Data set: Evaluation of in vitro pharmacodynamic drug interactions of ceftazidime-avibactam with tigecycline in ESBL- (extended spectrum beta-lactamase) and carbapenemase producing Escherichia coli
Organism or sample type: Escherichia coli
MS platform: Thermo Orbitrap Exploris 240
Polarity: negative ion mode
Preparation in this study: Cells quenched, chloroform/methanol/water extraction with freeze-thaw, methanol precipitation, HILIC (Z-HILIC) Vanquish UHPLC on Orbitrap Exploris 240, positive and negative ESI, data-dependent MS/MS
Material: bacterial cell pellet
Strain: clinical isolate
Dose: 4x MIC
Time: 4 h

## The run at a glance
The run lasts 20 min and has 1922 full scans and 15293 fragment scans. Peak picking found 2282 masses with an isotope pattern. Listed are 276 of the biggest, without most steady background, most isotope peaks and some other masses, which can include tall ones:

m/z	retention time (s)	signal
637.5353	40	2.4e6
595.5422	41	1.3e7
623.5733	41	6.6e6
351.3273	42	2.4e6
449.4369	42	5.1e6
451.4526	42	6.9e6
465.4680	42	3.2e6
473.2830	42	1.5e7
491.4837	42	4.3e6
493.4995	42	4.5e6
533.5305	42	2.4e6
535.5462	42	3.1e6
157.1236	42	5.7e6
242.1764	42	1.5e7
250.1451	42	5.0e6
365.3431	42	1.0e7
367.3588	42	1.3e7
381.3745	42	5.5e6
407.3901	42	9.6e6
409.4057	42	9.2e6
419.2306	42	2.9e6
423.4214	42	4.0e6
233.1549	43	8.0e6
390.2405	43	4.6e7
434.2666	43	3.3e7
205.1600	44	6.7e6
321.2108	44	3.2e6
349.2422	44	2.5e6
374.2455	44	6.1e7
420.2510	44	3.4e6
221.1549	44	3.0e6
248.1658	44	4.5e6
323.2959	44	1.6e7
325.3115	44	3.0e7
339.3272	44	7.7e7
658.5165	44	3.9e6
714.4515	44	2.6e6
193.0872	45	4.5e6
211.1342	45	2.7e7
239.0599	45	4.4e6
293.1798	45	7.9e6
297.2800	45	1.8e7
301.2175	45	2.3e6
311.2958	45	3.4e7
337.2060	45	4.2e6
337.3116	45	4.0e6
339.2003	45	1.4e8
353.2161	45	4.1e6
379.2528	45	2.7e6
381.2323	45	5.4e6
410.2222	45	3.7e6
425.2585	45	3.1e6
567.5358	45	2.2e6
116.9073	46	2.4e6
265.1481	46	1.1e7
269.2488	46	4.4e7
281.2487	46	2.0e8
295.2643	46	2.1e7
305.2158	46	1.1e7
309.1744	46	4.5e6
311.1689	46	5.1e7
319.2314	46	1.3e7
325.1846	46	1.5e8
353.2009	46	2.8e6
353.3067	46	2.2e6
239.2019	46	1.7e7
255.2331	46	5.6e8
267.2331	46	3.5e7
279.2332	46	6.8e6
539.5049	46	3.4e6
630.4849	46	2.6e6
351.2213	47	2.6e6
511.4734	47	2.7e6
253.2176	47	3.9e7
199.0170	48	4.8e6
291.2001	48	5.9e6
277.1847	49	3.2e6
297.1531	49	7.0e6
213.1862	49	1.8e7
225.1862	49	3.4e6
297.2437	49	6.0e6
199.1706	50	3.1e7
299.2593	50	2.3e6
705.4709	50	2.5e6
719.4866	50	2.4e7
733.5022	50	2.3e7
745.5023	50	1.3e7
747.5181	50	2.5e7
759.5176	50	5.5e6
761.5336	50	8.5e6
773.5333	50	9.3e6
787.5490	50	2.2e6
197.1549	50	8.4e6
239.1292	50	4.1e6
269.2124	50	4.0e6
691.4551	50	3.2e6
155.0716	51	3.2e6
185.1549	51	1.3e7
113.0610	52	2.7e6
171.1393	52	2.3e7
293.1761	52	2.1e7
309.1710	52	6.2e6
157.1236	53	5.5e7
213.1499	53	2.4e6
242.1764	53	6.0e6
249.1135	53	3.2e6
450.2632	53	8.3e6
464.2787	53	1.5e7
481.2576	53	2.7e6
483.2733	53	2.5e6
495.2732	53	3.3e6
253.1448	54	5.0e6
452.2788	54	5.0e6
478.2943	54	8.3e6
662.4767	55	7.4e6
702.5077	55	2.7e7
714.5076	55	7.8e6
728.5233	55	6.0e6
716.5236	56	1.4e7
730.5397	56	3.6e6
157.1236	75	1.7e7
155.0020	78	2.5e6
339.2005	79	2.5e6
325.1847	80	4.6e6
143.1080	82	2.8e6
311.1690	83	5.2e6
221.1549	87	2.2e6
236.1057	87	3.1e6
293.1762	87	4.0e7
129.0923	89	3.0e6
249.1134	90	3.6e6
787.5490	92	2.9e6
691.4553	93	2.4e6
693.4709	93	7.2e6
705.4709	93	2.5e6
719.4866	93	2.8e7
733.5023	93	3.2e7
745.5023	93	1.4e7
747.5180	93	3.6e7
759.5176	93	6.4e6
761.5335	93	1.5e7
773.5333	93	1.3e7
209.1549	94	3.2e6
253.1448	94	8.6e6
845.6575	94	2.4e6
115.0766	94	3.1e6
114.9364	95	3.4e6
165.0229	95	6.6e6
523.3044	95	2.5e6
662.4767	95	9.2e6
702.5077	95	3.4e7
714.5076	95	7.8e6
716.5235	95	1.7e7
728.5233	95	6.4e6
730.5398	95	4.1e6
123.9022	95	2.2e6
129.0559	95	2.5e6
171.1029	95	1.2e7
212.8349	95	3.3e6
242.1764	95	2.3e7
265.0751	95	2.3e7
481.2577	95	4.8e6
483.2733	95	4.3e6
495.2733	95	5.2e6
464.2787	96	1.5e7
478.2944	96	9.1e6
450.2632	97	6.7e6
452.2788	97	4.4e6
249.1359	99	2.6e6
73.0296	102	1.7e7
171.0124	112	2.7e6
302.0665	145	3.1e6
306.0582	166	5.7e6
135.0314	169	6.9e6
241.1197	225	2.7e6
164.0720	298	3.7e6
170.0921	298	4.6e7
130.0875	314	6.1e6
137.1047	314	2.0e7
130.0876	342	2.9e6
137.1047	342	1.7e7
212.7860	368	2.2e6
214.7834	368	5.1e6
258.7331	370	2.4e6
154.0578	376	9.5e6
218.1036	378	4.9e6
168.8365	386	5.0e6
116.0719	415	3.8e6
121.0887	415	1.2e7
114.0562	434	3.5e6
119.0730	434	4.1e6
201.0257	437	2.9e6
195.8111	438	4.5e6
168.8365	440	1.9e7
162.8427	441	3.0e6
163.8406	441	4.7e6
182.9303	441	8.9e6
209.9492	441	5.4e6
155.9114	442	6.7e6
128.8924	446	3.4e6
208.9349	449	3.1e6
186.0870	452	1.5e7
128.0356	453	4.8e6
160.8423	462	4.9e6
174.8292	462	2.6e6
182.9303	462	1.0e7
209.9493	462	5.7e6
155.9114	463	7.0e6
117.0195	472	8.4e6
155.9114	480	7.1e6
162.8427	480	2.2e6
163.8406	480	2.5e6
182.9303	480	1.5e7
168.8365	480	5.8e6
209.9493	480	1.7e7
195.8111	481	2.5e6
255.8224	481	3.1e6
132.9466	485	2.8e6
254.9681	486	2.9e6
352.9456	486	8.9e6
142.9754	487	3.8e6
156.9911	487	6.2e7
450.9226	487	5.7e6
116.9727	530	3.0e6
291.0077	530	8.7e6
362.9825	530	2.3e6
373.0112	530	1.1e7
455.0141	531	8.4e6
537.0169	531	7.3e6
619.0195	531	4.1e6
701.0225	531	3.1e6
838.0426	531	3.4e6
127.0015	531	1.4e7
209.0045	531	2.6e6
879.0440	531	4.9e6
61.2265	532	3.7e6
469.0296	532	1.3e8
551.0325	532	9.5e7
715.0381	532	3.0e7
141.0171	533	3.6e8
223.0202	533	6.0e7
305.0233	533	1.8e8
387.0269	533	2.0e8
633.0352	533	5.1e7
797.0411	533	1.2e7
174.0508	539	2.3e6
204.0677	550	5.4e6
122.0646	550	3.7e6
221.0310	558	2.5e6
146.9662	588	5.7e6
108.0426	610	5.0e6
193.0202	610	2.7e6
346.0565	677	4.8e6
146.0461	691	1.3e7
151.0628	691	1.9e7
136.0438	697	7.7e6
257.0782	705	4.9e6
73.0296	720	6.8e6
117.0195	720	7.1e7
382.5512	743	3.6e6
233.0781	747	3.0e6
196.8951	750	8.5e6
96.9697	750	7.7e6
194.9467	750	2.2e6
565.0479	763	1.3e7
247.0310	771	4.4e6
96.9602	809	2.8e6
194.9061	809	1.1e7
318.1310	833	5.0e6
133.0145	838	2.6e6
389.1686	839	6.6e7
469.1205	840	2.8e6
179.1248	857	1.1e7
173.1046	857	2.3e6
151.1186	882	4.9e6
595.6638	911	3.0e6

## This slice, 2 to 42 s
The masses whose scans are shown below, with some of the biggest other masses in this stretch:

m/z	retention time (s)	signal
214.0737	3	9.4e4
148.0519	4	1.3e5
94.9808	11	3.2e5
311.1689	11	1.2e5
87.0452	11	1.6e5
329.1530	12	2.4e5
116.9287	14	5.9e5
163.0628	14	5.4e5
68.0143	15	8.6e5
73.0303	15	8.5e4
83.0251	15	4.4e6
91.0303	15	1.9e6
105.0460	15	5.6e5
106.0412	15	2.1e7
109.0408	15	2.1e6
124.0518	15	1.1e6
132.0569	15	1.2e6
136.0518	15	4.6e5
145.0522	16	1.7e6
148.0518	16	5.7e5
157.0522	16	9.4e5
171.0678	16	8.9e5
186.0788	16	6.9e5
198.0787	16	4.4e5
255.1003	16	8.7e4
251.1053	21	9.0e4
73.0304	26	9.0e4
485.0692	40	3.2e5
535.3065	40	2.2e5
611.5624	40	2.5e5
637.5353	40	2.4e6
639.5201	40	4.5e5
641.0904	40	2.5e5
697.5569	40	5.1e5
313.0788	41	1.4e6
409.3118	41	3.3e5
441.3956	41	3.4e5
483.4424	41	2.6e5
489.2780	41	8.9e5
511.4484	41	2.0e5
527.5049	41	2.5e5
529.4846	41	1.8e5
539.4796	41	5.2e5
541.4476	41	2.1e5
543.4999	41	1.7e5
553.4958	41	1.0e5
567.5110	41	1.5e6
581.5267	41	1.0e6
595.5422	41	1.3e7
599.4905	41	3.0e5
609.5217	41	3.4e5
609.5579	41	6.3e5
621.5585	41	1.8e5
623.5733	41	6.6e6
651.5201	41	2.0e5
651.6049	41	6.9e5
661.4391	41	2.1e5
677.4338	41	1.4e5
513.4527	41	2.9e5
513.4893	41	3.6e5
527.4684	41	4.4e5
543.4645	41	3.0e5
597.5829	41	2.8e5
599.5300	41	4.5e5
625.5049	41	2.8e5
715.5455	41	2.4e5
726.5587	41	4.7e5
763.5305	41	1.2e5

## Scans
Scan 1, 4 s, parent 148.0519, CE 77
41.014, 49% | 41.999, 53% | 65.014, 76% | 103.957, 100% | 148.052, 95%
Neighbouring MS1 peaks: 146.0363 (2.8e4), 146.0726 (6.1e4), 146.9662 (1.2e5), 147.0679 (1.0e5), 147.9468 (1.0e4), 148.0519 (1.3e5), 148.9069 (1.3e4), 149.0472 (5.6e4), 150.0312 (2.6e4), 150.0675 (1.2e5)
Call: Likely formula C7H7N3O ([M-H]-, ion C7H6N3O-). (p = 0.74).
Structure candidates for C7H7N3O [M-H]-, most likely first: 5,8-dihydro-3H-pyrido[2,3-d]pyrimidin-4-one, O=c1[nH]cnc2c1CC=CN2 (0.14); not listed (0.86)
Peaks: 41.999 = CNO-; 65.014 = C3HN2- (C4H5NO lost); 148.052 = C7H6N3O- precursor

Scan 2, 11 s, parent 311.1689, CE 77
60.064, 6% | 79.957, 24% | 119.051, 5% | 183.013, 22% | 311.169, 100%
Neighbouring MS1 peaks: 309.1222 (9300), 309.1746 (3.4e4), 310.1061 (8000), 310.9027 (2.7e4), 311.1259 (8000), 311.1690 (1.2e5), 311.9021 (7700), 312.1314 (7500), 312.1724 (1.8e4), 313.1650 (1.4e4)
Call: Likely C11-LAS, CCCCCCC(CCCC)c1ccc(S(=O)(=O)O)cc1 or a close isomer (C17H28O3S, [M-H]-). (p = 0.81). Class: Benzene and substituted derivatives.
Structure candidates for C17H28O3S [M-H]-, most likely first: C11-LAS, CCCCCCC(CCCC)c1ccc(S(=O)(=O)O)cc1 (0.28); 4-undecan-3-ylbenzenesulfonic acid, CCCCCCCCC(CC)c1ccc(S(=O)(=O)O)cc1 (0.10); not listed (0.62)
Peaks: 119.051 = C8H7O-; 183.013 = C8H7O3S-; 311.169 = C17H27O3S- precursor

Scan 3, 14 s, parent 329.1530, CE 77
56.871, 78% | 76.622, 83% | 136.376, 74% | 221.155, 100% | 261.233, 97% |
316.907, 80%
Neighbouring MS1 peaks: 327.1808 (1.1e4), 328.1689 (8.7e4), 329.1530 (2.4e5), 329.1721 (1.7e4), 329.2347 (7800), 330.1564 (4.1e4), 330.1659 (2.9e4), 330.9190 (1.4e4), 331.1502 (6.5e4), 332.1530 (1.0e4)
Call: The ion is C17H26ClO4-. Another ion of the same compound would help confirm this. Some main peaks are unassigned, so the spectrum may be mixed.

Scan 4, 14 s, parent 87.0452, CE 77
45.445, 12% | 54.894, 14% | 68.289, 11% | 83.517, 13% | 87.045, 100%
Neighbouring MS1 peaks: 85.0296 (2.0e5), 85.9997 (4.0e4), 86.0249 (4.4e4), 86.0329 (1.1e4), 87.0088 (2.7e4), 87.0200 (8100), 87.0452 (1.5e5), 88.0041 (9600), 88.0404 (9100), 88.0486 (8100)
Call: Best ion formula, uncertain: C4H7O2-. This scan alone may not settle the call.

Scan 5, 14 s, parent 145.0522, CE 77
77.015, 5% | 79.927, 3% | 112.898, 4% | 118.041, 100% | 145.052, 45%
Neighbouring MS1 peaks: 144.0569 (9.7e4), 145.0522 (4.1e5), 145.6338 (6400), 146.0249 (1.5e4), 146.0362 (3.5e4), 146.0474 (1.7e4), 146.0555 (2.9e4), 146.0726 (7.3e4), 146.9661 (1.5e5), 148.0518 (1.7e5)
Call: Likely formula C7H6N4 ([M-H]-, ion C7H5N4-). (p = 0.90).
Peaks: 77.015 = C4HN2- (C3H4N2 lost); 118.041 = C6H4N3- (HCN lost); 145.052 = C7H5N4- precursor

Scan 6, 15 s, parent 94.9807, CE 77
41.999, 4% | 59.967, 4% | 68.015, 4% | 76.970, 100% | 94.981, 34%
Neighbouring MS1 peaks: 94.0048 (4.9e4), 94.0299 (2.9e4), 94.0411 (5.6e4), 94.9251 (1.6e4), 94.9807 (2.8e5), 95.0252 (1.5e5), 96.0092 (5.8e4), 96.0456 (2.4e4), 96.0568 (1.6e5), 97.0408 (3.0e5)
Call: Likely formula CH4O3S ([M-H]-, ion CH3O3S-). This scan alone may not settle the call. (p = 0.77).
Structure candidates for CH4O3S [M-H]-, most likely first: Methanesulfonic acid, CS(=O)(=O)O (0.29); C=S(=O)(O)O (0.04); not listed (0.67)
Peaks: 76.970 = CHO2S- (H2O lost); 94.981 = CH3O3S- precursor

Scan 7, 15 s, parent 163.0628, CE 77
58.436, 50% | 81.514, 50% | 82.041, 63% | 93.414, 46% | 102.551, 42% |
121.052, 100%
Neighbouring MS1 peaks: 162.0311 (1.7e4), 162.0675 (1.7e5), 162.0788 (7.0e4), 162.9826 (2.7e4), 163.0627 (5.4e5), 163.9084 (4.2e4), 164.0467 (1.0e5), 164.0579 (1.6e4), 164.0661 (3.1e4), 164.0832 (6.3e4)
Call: Likely formula C7H8N4O ([M-H]-, ion C7H7N4O-). Some main peaks are unassigned, so the spectrum may be mixed.

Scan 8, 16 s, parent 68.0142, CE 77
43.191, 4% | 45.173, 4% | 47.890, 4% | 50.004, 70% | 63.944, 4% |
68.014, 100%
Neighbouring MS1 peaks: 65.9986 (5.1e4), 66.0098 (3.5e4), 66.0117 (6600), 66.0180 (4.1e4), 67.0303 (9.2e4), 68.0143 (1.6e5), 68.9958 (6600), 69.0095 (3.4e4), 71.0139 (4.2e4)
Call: Likely formula C3H3NO ([M-H]-, ion C3H2NO-). This scan alone may not settle the call. (p = 0.90).
Structure candidates for C3H3NO [M-H]-, most likely first: 2-aminocycloprop-2-en-1-one, Nc1cc1=O (0.04); Propiolamide, C#CC(N)=O (0.04); Acetyl cyanide, CC(=O)C#N (0.03); not listed (0.89)
Peaks: 50.004 = C3N- (H2O lost); 68.014 = C3H2NO- precursor

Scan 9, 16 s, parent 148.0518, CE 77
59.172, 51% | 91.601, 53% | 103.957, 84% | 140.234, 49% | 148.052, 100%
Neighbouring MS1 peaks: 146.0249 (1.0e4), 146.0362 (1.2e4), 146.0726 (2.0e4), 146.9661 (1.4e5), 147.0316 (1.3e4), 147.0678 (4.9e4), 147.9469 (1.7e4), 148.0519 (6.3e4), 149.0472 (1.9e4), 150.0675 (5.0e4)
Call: The ion is C7H6N3O-. This scan alone may not settle the call. Some main peaks are unassigned, so the spectrum may be mixed.

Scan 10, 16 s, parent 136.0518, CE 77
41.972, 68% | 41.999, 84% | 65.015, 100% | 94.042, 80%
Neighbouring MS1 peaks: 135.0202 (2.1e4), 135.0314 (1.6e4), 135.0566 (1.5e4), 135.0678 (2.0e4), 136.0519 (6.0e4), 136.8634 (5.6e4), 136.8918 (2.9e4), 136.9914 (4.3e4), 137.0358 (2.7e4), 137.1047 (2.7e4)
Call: Likely formula C6H7N3O ([M-H]-, ion C6H6N3O-). (p = 0.88).
Structure candidates for C6H7N3O [M-H]-, most likely first: 1-(1,3,5-triazin-2-yl)propan-2-one, CC(=O)Cc1ncncn1 (0.07); 1,4,6,7-tetrahydroimidazo[4,5-b]pyridin-5-one, O=C1CCc2[nH]cnc2N1 (0.04); not listed (0.89)
Peaks: 41.999 = CNO- (C5H6N2 lost); 65.015 = C3HN2- (C3H5NO lost); 94.042 = C4H4N3- (C2H2O lost)

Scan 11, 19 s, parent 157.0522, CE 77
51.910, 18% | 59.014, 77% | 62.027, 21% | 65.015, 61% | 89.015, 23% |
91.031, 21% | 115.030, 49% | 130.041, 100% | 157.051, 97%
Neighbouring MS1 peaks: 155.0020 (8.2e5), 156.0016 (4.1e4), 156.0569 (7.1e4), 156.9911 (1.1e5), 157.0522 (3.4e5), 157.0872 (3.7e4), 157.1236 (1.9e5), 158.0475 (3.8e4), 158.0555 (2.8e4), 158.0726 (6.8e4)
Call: Likely formula C8H6N4 ([M-H]-, ion C8H5N4-). (p = 0.91).
Structure candidates for C8H6N4 [M-H]-, most likely first: [3-(cyanoamino)phenyl]cyanamide, N#CNc1cccc(NC#N)c1 (0.05); [2-(cyanoamino)phenyl]cyanamide, N#CNc1ccccc1NC#N (0.05); quinoxaline-2,3-diimine, N=C1N=c2ccccc2=NC1=N (0.05); [4-(cyanoamino)phenyl]cyanamide, N#CNc1ccc(NC#N)cc1 (0.04); not listed (0.81)
Peaks: 65.015 = C3HN2- (C5H4N2 lost); 91.031 = C5H3N2- (C3H2N2 lost); 130.041 = C7H4N3- (HCN lost); 157.051 = C8H5N4- precursor

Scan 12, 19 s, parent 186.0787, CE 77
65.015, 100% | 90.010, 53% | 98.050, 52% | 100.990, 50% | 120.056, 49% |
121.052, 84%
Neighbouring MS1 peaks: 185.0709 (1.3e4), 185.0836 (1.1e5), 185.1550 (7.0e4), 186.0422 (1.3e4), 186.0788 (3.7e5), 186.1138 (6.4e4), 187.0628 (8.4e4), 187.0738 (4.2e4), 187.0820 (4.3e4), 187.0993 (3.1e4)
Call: Likely formula C9H9N5 ([M-H]-, ion C9H8N5-). (p = 0.76).
Structure candidates for C9H9N5 [M-H]-, most likely first: CN(C)C=C(C#N)C(N)=C(C#N)C#N (0.20); 2,4-diaminohexa-1,3-diene-1,1,3-tricarbonitrile, CCC(N)=C(C#N)C(N)=C(C#N)C#N (0.04); CCc1ncc(NC=C(C#N)C#N)[nH]1 (0.04); not listed (0.72)
Peaks: 65.015 = C3HN2-; 90.010 = C4N3- (C5H8N2 lost); 120.056 = C6H6N3- (C3H2N2 lost); 121.052 = C5H5N4- (C4H3N lost)

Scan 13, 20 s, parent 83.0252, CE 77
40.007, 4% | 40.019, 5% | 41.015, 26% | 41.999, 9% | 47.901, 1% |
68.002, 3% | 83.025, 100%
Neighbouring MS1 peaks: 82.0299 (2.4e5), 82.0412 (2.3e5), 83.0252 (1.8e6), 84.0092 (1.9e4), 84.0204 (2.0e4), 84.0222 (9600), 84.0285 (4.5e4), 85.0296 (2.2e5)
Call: Likely formula C3H4N2O ([M-H]-, ion C3H3N2O-). (p = 0.98).
Structure candidates for C3H4N2O [M-H]-, most likely first: N-cyanoacetamide, CC(=O)NC#N (0.25); not listed (0.75)
Peaks: 40.019 = C2H2N- (HNCO lost); 41.999 = CNO- (C2H3N lost); 68.002 = C2N2O-•; 83.025 = C3H3N2O- precursor

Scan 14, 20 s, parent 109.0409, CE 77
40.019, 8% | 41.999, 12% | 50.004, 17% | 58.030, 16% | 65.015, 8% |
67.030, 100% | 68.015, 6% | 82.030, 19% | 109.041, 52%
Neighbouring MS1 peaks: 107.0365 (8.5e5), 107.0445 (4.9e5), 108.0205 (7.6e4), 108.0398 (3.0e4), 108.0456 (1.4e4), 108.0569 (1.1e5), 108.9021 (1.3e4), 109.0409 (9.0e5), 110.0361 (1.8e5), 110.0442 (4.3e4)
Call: The ion is C5H5N2O-. (p = 1.00).
Peaks: 40.019 = C2H2N- (C3H3NO lost); 41.999 = CNO- (C4H5N lost); 50.004 = C3N- (C2H5NO lost); 65.015 = C3HN2- (C2H4O lost); 67.030 = C3H3N2- (C2H2O lost); 68.015 = C3H2NO- (C2H3N lost); 82.030 = C4H4NO- (HCN lost); 109.041 = C5H5N2O- precursor

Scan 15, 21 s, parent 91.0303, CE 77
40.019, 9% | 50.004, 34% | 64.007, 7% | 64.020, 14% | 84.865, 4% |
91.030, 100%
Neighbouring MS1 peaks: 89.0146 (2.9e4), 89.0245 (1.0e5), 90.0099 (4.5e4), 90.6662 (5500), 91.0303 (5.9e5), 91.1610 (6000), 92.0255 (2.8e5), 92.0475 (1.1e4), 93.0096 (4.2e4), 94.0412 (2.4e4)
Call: The ion is C5H3N2-. (p = 1.00).
Peaks: 50.004 = C3N- (C2H3N lost); 64.007 = C3N2-•; 64.020 = C4H2N- (HCN lost); 91.030 = C5H3N2- precursor

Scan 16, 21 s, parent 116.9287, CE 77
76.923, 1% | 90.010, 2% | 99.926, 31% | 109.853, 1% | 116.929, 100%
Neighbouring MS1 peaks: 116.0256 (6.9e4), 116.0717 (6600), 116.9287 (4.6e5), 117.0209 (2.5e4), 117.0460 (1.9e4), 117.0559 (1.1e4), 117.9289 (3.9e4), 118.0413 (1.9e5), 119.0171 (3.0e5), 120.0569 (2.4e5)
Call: Likely inorganic or metal-containing ion. (p = 0.65)

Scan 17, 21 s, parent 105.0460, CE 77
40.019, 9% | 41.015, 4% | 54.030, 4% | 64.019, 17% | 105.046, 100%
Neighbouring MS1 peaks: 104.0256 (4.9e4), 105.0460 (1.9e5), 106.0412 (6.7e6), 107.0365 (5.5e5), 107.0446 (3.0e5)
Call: The ion is C6H5N2-. (p = 0.98).
Peaks: 40.019 = C2H2N- (C4H3N lost); 64.019 = C4H2N- (C2H3N lost); 105.046 = C6H5N2- precursor

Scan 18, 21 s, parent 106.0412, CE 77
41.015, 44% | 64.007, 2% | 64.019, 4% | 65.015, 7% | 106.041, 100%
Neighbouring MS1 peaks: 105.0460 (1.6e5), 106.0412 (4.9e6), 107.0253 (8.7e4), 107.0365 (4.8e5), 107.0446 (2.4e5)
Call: Likely formula C5H5N3 ([M-H]-, ion C5H4N3-). (p = 0.90).
Structure candidates for C5H5N3 [M-H]-, most likely first: 5-ethynyl-1H-imidazol-2-amine, C#Cc1cnc(N)[nH]1 (0.11); CC(CC#N)=NC#N (in silico) (0.04); not listed (0.85)
Peaks: 64.019 = C4H2N- (CH2N2 lost); 65.015 = C3HN2- (C2H3N lost); 106.041 = C5H4N3- precursor

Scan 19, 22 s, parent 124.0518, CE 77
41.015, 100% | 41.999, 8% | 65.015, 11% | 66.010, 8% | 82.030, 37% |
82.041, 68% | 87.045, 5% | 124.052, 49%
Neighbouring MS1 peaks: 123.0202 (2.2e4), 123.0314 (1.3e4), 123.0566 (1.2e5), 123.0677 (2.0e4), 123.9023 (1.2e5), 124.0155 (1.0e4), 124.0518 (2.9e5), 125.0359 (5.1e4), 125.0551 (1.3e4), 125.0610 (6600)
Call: The ion is C5H6N3O-. (p = 1.00).
Peaks: 41.999 = CNO- (C4H6N2 lost); 65.015 = C3HN2- (C2H5NO lost); 82.030 = C4H4NO- (CH2N2 lost); 82.041 = C3H4N3- (C2H2O lost); 124.052 = C5H6N3O- precursor

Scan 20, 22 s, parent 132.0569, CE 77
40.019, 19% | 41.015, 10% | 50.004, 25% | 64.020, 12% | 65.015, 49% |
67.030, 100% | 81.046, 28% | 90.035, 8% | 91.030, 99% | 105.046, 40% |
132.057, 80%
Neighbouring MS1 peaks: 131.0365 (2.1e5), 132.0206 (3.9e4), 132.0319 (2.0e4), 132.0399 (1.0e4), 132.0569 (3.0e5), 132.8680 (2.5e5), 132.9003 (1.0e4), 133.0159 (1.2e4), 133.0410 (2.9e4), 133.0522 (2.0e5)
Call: The ion is C7H6N3-. (p = 1.00).
Peaks: 40.019 = C2H2N- (C5H4N2 lost); 50.004 = C3N- (C4H6N2 lost); 64.020 = C4H2N- (C3H4N2 lost); 65.015 = C3HN2- (C4H5N lost); 67.030 = C3H3N2- (C4H3N lost); 90.035 = C6H4N- (CH2N2 lost); 91.030 = C5H3N2- (C2H3N lost); 105.046 = C6H5N2- (HCN lost); 132.057 = C7H6N3- precursor

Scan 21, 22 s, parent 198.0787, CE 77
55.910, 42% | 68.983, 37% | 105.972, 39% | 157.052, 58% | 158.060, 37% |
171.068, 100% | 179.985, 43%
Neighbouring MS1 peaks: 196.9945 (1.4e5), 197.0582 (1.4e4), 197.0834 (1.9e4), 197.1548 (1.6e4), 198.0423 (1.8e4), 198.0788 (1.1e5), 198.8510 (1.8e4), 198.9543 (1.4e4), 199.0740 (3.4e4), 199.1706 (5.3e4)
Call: The ion is C10H8N5-. (p = 0.92).
Structure candidates for C10H9N5 [M-H]-, most likely first: CC(C#N)c1nc(C#N)[nH]c1CCC#N (0.14); N-(1H-imidazol-2-yl)-3H-benzimidazol-5-amine, c1c[nH]c(Nc2ccc3nc[nH]c3c2)n1 (0.08); not listed (0.78)
Peaks: 157.052 = C8H5N4- (C2H3N lost); 158.060 = C8H6N4-•; 171.068 = C9H7N4- (HCN lost)

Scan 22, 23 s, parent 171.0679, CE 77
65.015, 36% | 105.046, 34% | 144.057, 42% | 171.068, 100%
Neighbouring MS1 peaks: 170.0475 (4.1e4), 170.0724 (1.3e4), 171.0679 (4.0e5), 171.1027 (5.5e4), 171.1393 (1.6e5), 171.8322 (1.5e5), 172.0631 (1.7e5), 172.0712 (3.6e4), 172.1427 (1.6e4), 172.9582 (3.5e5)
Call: The ion is C9H7N4-. (p = 1.00).
Peaks: 65.015 = C3HN2-; 105.046 = C6H5N2- (C3H2N2 lost); 144.057 = C8H6N3- (HCN lost); 171.068 = C9H7N4- precursor

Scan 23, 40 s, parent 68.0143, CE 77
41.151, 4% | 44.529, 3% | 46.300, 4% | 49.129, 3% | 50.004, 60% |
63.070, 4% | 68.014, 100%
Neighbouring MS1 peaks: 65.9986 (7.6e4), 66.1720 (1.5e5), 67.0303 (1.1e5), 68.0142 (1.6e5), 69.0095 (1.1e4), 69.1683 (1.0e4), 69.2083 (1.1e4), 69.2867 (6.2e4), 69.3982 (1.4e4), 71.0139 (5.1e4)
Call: Likely formula C3H3NO ([M-H]-, ion C3H2NO-). This scan alone may not settle the call. (p = 0.85).
Peaks: 50.004 = C3N- (H2O lost); 68.014 = C3H2NO- precursor

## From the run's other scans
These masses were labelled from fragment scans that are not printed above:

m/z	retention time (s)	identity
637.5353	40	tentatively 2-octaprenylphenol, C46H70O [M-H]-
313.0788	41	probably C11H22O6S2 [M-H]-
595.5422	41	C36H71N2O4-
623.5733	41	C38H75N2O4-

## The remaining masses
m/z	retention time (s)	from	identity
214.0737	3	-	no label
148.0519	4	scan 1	probably C7H7N3O [M-H]-
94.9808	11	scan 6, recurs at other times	probably CH4O3S [M-H]- (perhaps background, or a peak's tail)
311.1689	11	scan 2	likely C11-LAS or an isomer, C17H28O3S [M-H]-, usually a lab contaminant
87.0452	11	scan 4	tentatively C4H7O2-
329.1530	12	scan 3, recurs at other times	probably C17H26ClO4- (the spectrum may be mixed) (perhaps background, or a peak's tail)
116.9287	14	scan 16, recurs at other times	probably an inorganic or metal-containing ion (perhaps background, or a peak's tail)
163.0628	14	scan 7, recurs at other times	probably C7H8N4O [M-H]- (the spectrum may be mixed) (perhaps background, or a peak's tail)
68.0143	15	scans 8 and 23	probably C3H3NO [M-H]-
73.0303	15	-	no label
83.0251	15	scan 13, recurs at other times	probably C3H4N2O [M-H]- (perhaps background, or a peak's tail)
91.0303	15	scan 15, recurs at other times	C5H3N2- (perhaps background, or a peak's tail)
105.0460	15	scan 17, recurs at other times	C6H5N2- (perhaps background, or a peak's tail)
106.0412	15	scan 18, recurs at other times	probably C5H5N3 [M-H]- (perhaps background, or a peak's tail)
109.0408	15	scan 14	C5H5N2O-
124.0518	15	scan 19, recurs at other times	C5H6N3O- (perhaps background, or a peak's tail)
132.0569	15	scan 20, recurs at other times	C7H6N3- (perhaps background, or a peak's tail)
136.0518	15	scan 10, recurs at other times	probably C6H7N3O [M-H]- (perhaps background, or a peak's tail)
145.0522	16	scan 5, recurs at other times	probably C7H6N4 [M-H]- (perhaps background, or a peak's tail)
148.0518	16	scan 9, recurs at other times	probably C7H6N3O- (the spectrum may be mixed) (perhaps background, or a peak's tail)
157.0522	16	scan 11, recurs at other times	probably C8H6N4 [M-H]- (perhaps background, or a peak's tail)
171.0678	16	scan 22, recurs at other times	C9H7N4- (perhaps background, or a peak's tail)
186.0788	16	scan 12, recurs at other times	probably C9H9N5 [M-H]- (perhaps background, or a peak's tail)
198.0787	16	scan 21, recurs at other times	C10H8N5- (perhaps background, or a peak's tail)
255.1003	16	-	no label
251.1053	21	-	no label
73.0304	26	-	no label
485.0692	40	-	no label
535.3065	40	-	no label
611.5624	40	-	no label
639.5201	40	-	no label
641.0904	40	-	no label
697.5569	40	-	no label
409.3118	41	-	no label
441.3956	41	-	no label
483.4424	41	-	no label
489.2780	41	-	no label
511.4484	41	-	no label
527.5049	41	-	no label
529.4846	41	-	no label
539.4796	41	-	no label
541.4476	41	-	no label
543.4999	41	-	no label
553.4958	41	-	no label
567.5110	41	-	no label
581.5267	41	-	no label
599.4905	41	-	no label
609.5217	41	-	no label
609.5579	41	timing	probably [M+HCOO]- of the molecule that gives 623.5733 (C36H72N2O2)
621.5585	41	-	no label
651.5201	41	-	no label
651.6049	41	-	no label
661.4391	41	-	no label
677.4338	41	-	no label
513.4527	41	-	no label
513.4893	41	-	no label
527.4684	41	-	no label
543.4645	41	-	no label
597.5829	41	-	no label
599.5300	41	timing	probably [M+Cl]- of the molecule that gives 623.5733 (C36H72N2O2)
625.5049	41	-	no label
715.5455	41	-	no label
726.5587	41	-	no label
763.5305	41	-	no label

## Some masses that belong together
- At 41 s, 3 masses probably come from one molecule, C36H72N2O2: 623.5733 [M+CH3COO]-, 609.5579 [M+HCOO]- and 599.5300 [M+Cl]-.